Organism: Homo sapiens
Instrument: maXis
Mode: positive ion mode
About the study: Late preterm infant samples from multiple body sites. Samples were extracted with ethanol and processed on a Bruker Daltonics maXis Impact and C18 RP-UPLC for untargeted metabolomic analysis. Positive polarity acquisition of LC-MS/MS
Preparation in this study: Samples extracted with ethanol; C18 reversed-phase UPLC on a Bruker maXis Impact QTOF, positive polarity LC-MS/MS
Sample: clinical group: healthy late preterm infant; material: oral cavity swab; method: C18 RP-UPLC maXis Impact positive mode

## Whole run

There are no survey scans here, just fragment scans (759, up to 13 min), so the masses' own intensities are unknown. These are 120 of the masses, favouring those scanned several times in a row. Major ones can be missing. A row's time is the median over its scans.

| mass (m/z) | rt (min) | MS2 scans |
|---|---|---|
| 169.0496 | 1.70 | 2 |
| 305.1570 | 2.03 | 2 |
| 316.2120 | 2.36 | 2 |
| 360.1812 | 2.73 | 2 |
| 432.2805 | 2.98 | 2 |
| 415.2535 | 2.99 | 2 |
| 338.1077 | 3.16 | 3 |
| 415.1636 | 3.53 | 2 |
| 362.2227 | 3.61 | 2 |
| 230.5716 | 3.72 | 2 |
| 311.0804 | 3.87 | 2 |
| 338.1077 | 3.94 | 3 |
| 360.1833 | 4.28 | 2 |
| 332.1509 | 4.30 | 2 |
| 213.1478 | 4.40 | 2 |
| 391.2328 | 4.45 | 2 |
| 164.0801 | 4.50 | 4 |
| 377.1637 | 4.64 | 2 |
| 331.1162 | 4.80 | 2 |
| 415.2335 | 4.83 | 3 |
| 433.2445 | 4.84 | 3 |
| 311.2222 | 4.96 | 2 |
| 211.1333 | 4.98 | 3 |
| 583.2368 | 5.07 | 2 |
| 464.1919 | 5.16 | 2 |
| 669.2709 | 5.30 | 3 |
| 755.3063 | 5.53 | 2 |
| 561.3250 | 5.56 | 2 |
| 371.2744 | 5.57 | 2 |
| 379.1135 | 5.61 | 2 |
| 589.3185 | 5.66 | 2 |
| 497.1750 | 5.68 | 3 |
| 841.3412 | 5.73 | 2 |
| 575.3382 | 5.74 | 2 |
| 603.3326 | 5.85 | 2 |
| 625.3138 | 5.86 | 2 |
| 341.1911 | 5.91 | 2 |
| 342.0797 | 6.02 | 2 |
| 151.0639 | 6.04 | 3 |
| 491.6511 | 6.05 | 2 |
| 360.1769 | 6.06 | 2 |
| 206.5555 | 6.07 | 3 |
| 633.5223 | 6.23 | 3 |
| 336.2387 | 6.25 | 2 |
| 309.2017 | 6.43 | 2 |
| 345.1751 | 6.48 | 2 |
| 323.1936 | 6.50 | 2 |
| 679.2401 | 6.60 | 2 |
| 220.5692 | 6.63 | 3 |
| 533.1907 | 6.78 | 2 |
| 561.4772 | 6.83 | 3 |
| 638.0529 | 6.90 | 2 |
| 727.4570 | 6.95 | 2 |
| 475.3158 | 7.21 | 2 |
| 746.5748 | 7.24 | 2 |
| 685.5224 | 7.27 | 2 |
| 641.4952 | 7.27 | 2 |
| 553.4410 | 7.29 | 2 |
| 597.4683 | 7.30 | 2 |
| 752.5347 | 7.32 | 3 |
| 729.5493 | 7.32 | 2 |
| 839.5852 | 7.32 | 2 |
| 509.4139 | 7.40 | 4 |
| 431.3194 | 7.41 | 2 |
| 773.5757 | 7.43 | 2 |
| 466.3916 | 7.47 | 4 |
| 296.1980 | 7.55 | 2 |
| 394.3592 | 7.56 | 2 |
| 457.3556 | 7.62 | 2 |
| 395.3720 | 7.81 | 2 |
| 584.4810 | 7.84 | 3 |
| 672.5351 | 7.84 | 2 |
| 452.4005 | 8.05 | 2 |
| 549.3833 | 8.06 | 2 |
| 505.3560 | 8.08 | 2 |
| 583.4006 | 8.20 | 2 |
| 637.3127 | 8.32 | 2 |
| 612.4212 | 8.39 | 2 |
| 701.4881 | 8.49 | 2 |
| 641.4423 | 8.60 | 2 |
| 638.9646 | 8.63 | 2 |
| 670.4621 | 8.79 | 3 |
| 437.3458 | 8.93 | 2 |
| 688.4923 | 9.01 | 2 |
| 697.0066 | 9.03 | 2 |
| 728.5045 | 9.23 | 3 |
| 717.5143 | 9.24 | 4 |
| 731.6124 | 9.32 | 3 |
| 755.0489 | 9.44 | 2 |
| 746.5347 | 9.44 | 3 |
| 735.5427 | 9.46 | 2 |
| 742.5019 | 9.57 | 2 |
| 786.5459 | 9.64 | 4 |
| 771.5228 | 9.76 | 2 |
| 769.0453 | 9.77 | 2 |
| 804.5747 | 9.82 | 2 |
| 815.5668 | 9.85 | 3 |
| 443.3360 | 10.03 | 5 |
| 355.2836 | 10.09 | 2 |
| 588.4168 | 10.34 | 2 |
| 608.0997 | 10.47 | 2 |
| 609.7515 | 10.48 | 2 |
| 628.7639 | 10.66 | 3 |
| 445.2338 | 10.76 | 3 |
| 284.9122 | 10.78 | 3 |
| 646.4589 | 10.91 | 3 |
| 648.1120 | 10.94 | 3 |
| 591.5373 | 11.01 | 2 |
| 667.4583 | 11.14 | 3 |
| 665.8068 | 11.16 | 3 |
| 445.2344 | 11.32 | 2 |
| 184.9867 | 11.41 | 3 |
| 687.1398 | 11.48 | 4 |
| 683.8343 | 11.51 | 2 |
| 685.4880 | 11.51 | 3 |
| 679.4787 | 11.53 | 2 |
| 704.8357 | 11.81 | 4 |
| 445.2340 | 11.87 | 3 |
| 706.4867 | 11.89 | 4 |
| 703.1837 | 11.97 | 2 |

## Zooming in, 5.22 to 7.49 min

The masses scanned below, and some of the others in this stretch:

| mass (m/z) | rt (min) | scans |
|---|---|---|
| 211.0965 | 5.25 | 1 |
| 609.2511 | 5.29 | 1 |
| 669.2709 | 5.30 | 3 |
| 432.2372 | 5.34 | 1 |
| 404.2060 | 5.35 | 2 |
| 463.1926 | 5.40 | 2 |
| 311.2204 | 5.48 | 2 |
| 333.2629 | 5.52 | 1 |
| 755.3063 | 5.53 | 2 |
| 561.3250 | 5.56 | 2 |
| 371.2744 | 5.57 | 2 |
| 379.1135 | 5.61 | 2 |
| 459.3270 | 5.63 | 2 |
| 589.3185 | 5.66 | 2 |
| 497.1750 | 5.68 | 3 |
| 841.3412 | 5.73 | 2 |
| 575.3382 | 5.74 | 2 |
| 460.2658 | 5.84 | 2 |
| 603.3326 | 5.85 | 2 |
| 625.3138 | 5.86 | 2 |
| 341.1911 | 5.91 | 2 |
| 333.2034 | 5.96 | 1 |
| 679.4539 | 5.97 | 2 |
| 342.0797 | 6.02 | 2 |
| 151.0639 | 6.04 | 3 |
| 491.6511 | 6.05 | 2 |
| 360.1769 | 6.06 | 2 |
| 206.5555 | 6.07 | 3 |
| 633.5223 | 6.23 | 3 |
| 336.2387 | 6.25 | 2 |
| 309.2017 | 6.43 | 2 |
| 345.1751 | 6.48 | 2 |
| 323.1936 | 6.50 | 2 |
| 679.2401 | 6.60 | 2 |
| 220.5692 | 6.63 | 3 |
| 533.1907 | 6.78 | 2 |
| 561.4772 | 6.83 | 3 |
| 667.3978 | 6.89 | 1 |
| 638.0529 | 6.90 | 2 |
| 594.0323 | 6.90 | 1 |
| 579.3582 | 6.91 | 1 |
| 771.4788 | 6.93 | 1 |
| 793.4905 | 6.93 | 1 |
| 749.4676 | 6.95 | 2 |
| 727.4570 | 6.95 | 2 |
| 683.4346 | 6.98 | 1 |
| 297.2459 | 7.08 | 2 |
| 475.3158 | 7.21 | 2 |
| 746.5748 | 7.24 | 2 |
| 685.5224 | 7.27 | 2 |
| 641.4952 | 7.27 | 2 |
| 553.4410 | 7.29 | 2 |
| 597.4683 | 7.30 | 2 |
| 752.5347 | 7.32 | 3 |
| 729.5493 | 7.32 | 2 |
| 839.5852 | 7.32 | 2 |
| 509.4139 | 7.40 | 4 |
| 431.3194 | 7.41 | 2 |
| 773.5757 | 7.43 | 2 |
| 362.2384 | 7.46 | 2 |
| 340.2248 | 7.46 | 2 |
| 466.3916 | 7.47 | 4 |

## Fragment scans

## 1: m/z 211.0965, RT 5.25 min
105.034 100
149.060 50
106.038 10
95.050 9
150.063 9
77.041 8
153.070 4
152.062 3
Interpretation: Likely 2-(2-Hydroxyethoxy)ethyl benzoate, O=C(OCCOCCO)c1ccccc1 (C11H14O4, [M+H]+). (p = 0.75). Likely class: Benzene and substituted derivatives.
Chance of each structure for C11H14O4 [M+H]+:
  2-(2-Hydroxyethoxy)ethyl benzoate, O=C(OCCOCCO)c1ccccc1 0.75
  none of these 0.25
Annotated peaks:
  149.060 = C9H9O2+ (piece *CCOC(=O)c1ccccc1)
  105.034 = C7H5O+ benzoyl
  95.050 = C6H7O+

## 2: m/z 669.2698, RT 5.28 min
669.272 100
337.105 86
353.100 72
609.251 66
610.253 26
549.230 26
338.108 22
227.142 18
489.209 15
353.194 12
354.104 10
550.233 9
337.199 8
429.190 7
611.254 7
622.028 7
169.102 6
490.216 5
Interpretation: Tentative composition C30H46NaO15+. (p = 0.69).
Annotated peaks:
  669.272 = C30H46NaO15+ (precursor)
  609.251 = C28H42NaO13+ (C2H4O2 lost)
  489.209 = C24H34NaO9+
  429.190 = C22H30NaO7+
  169.102 = C13H13+

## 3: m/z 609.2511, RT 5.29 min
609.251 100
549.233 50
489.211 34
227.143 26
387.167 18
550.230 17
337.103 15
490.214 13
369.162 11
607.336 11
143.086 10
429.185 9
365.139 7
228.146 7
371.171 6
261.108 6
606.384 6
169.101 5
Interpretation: Likely formula C28H42O13 ([M+Na]+, ion C28H42NaO13+). (p = 0.93).
Annotated peaks:
  609.251 = C28H42NaO13+ (precursor)
  429.185 = C22H30NaO7+
  365.139 = C13H26NaO10+
  261.108 = C13H18NaO4+
  143.086 = C11H11+

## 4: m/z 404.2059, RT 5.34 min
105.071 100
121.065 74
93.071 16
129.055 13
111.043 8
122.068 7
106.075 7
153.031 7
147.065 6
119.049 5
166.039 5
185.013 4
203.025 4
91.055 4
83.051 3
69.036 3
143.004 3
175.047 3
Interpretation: Likely formula C22H26O6 ([M+NH4]+, ion C22H30NO6+). (p = 0.94).
Chance of each structure for C22H26O6 [M+NH4]+:
  Cc1ccc(C2OC3COC(c4ccc(C)cc4)OC3C(C(O)CO)O2)cc1 0.47
  Cc1ccc(C2OCC(C(O)C(O)C3COC(c4ccc(C)cc4)O3)O2)cc1 0.09
  Cc1ccccc1C1OC2COC(c3ccccc3C)OC2C(C(O)CO)O1 0.04
  Cc1ccc(C2OCC(C3OC(c4ccc(C)cc4)OC3C(O)CO)O2)cc1 0.03
  none of these 0.37
Annotated peaks:
  147.065 = C6H11O4+
  129.055 = C6H9O3+
  121.065 = C8H9O+
  119.049 = C8H7O+
  111.043 = C6H7O2+
  105.071 = C8H9+
  93.071 = C7H9+

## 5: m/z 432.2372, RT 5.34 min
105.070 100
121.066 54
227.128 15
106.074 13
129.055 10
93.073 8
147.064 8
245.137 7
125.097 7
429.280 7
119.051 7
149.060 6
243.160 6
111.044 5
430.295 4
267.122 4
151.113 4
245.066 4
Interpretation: Likely formula C24H30O6 ([M+NH4]+, ion C24H34NO6+). A better scan would help confirm this. (p = 0.92).
Annotated peaks:
  267.122 = C14H19O5+
  245.137 = C12H21O5+
  243.160 = C13H23O4+
  227.128 = C12H19O4+
  151.113 = C10H15O+
  149.060 = C9H9O2+
  147.064 = C6H11O4+
  129.055 = C6H9O3+
  125.097 = C8H13O+
  121.066 = C8H9O+
  119.051 = C8H7O+
  111.044 = C6H7O2+
  105.070 = C8H9+

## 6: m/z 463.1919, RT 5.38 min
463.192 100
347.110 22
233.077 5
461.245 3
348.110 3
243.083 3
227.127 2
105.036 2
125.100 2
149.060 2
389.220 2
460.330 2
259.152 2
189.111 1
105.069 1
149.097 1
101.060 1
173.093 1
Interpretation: Tentative composition C22H32NaO9+. A better scan would help confirm this. (p = 0.77).
Annotated peaks:
  463.192 = C22H32NaO9+ (precursor)
  347.110 = C16H20NaO7+
  233.077 = C11H14NaO4+
  189.111 = C9H17O4+
  173.093 = C10H14NaO+
  149.097 = C10H13O+
  149.060 = C9H9O2+
  101.060 = C5H9O2+

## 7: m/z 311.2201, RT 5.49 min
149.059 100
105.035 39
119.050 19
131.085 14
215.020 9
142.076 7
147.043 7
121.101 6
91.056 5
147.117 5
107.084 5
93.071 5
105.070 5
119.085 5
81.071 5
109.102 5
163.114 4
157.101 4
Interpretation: The ion is C18H31O4+. A better scan would help confirm this. (p = 0.96).
Chance of each structure for C18H30O4 [M+H]+:
  Sterebin A, CC(=O)C=CC1C(C)(O)C(O)C(O)C2C(C)(C)CCCC21C 0.24
  none of these 0.76
Annotated peaks:
  157.101 = C12H13+
  149.059 = C9H9O2+
  147.117 = C11H15+
  147.043 = C9H7O2+
  131.085 = C10H11+
  121.101 = C9H13+
  119.085 = C9H11+
  119.050 = C8H7O+
  109.102 = C8H13+
  105.070 = C8H9+
  105.035 = C7H5O+
  93.071 = C7H9+
  91.056 = C7H7+
  81.071 = C6H9+

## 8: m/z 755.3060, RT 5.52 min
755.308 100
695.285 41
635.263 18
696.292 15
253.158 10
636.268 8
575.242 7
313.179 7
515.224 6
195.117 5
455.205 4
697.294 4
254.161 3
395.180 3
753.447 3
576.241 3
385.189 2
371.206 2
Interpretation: Tentative composition C34H52NaO17+. (p = 0.67).
Annotated peaks:
  755.308 = C34H52NaO17+ (precursor)
  695.285 = C32H48NaO15+ (C2H4O2 lost)
  575.242 = C28H40NaO11+
  515.224 = C26H36NaO9+
  455.205 = C24H32NaO7+

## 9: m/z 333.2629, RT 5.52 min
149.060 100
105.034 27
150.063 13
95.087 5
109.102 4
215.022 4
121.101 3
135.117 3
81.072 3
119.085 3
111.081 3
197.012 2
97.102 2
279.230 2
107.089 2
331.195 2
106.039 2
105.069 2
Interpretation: The ion is C18H37O5+. A better scan would help confirm this.

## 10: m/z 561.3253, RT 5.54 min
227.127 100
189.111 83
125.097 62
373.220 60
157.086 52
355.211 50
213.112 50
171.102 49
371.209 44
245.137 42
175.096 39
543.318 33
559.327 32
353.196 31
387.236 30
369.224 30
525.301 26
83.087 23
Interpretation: Tentative composition C28H49O11+.
Annotated peaks:
  543.318 = C28H47O10+ (H2O lost)
  525.301 = C28H45O9+ (2 H2O lost)
  387.236 = C20H35O7+
  373.220 = C19H33O7+
  371.209 = C19H31O7+
  369.224 = C20H33O6+
  355.211 = C19H31O6+
  353.196 = C19H29O6+
  245.137 = C12H21O5+
  227.127 = C12H19O4+
  213.112 = C11H17O4+
  189.111 = C9H17O4+
  175.096 = C8H15O4+
  171.102 = C9H15O3+
  157.086 = C8H13O3+
  125.097 = C8H13O+
  83.087 = C6H11+

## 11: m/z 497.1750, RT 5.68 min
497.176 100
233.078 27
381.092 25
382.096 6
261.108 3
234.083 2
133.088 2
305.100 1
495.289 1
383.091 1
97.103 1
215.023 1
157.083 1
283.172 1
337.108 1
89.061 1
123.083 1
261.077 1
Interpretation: Likely formula C25H30O9 ([M+Na]+, ion C25H30NaO9+). (p = 0.91). Likely class: Benzene and substituted derivatives.
Annotated peaks:
  497.176 = C25H30NaO9+ (precursor)
  381.092 = C19H18NaO7+
  261.108 = C13H18NaO4+
  233.078 = C11H14NaO4+

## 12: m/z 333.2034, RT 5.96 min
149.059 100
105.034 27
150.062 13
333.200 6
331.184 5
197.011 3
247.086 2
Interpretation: The ion is C18H30NaO4+. This ion alone may not settle the call. (p = 0.97).
Annotated peaks:
  105.034 = C7H5O+

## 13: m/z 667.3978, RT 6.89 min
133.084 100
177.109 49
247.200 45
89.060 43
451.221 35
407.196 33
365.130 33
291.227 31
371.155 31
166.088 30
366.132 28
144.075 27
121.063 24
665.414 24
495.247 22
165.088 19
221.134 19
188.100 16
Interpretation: Low-mass fragments fit 89.060 C4H9O2+. No confident formula. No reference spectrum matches.

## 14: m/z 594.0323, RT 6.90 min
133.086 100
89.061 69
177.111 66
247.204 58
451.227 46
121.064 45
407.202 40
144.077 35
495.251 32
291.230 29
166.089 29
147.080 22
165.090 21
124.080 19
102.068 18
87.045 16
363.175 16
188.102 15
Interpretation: Low-mass fragments fit 89.061 C4H9O2+, 87.045 C4H7O2+. No confident formula. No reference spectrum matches.

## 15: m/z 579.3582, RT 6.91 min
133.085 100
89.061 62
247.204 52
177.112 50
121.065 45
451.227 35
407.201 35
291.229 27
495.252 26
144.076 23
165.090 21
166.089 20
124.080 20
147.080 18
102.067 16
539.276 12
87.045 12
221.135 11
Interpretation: Low-mass fragments fit 89.061 C4H9O2+, 87.045 C4H7O2+. No confident formula. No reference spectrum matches.

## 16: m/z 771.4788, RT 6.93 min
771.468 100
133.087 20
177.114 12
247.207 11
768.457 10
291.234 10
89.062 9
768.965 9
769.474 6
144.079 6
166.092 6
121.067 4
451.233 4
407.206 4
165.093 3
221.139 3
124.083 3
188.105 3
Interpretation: Low-mass fragments fit 89.062 C4H9O2+. No confident formula. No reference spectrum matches.

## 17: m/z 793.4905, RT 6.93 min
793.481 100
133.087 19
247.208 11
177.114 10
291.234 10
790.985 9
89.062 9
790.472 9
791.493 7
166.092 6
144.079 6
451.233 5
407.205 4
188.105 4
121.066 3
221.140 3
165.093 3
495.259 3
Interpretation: No confident formula. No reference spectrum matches.

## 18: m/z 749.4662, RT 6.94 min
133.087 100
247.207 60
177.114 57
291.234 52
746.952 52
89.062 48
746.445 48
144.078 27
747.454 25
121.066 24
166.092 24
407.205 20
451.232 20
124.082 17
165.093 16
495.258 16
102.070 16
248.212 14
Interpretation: Low-mass fragments fit 89.062 C4H9O2+. No confident formula. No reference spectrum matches.

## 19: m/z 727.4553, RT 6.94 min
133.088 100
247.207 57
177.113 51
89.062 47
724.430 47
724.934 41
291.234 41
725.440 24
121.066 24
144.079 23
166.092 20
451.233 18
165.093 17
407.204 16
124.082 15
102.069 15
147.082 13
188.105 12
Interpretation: Low-mass fragments fit 89.062 C4H9O2+. No confident formula. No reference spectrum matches.

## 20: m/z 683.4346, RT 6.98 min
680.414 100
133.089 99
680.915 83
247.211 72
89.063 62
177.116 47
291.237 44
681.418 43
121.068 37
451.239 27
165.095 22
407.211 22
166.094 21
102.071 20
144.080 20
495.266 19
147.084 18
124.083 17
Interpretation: Tentative composition C35H64NaO11+. A better scan would help confirm this.

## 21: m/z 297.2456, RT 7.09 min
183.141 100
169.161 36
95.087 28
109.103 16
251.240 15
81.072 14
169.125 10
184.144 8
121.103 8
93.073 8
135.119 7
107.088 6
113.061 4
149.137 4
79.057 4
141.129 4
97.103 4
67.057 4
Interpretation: Likely formula C18H32O3 ([M+H]+, ion C18H33O3+). Much of the strong signal is not assigned to this ion.

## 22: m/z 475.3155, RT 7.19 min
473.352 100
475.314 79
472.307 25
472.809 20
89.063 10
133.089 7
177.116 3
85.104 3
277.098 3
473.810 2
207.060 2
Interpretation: Tentative composition C27H43N2O5+. The call may need more than this one scan. Much of the strong signal is not assigned to this ion.

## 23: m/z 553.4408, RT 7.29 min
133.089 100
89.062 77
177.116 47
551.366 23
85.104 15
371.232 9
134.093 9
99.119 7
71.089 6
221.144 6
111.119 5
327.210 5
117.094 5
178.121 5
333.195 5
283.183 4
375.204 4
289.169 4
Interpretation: Tentative composition C28H61N2O8+. This ion alone may not settle the call. (p = 0.89).
Annotated peaks:
  327.210 = C13H31N2O7+

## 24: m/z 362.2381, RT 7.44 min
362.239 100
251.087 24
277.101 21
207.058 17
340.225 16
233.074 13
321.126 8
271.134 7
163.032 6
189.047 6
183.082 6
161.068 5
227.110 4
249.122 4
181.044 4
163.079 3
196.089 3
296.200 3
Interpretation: Reads as calcium adduct ion (CaC17H39N2OCl+). (p = 0.65)

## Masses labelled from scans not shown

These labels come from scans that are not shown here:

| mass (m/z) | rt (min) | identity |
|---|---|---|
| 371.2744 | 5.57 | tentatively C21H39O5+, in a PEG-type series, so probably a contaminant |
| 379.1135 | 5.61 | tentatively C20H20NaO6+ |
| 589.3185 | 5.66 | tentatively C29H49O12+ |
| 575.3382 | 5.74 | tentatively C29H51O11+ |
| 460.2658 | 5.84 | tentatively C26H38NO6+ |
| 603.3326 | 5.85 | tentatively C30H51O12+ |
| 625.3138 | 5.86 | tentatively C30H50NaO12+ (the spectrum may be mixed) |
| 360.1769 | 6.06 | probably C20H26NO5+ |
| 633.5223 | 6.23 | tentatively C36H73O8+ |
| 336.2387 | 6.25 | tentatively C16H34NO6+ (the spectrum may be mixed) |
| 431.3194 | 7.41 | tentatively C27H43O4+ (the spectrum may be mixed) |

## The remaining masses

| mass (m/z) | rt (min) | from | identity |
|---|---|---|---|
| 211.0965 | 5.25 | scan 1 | likely 2-(2-Hydroxyethoxy)ethyl benzoate, C11H14O4 [M+H]+, usually a lab contaminant |
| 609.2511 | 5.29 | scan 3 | probably C28H42O13 [M+Na]+ |
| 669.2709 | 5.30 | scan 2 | tentatively C30H46NaO15+ |
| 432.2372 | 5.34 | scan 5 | probably C24H30O6 [M+NH4]+ |
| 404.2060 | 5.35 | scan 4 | probably C22H26O6 [M+NH4]+ |
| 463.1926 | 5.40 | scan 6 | tentatively C22H32NaO9+ |
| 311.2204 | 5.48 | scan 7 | probably C18H31O4+ |
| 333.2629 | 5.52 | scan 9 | probably C18H37O5+ |
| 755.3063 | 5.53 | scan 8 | tentatively C34H52NaO17+ |
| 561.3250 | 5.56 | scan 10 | tentatively C28H49O11+ |
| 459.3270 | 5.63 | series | probably an ethoxylated polymer, in a series with steps of C2H4O |
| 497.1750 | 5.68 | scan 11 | probably C25H30O9 [M+Na]+ |
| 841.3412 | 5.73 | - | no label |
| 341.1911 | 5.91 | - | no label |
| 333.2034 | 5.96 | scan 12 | probably C18H30NaO4+ |
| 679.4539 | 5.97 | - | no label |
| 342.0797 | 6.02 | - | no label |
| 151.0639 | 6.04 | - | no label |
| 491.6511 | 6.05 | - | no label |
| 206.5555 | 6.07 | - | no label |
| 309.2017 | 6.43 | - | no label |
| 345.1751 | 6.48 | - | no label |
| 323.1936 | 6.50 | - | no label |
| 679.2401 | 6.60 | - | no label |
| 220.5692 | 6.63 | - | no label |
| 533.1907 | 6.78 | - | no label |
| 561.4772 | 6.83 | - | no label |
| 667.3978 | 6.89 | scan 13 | no label |
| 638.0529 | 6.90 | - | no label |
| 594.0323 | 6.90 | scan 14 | no label |
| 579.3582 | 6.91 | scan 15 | no label |
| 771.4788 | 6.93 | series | probably an ethoxylated polymer, in a series with steps of C2H4O |
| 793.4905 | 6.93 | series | probably an ethoxylated polymer, in a series with steps of C2H4O |
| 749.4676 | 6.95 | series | probably an ethoxylated polymer, in a series with steps of C2H4O |
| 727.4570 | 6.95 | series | probably an ethoxylated polymer, in a series with steps of C2H4O |
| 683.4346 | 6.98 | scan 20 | tentatively C35H64NaO11+, in a PEG-type series, so probably a contaminant |
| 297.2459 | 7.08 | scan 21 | probably C18H32O3 [M+H]+ (the spectrum may be mixed) |
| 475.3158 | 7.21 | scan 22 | tentatively C27H43N2O5+ (the spectrum may be mixed) |
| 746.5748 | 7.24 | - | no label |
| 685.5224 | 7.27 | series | probably an ethoxylated polymer, in a series with steps of C2H4O |
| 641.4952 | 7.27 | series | probably an ethoxylated polymer, in a series with steps of C2H4O |
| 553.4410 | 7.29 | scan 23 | tentatively C28H61N2O8+ |
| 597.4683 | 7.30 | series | probably an ethoxylated polymer, in a series with steps of C2H4O |
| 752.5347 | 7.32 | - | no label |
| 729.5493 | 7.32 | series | probably an ethoxylated polymer, in a series with steps of C2H4O |
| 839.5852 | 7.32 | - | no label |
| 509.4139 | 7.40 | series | probably an ethoxylated polymer, in a series with steps of C2H4O |
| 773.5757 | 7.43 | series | probably an ethoxylated polymer, in a series with steps of C2H4O |
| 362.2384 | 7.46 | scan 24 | probably a calcium adduct ion |
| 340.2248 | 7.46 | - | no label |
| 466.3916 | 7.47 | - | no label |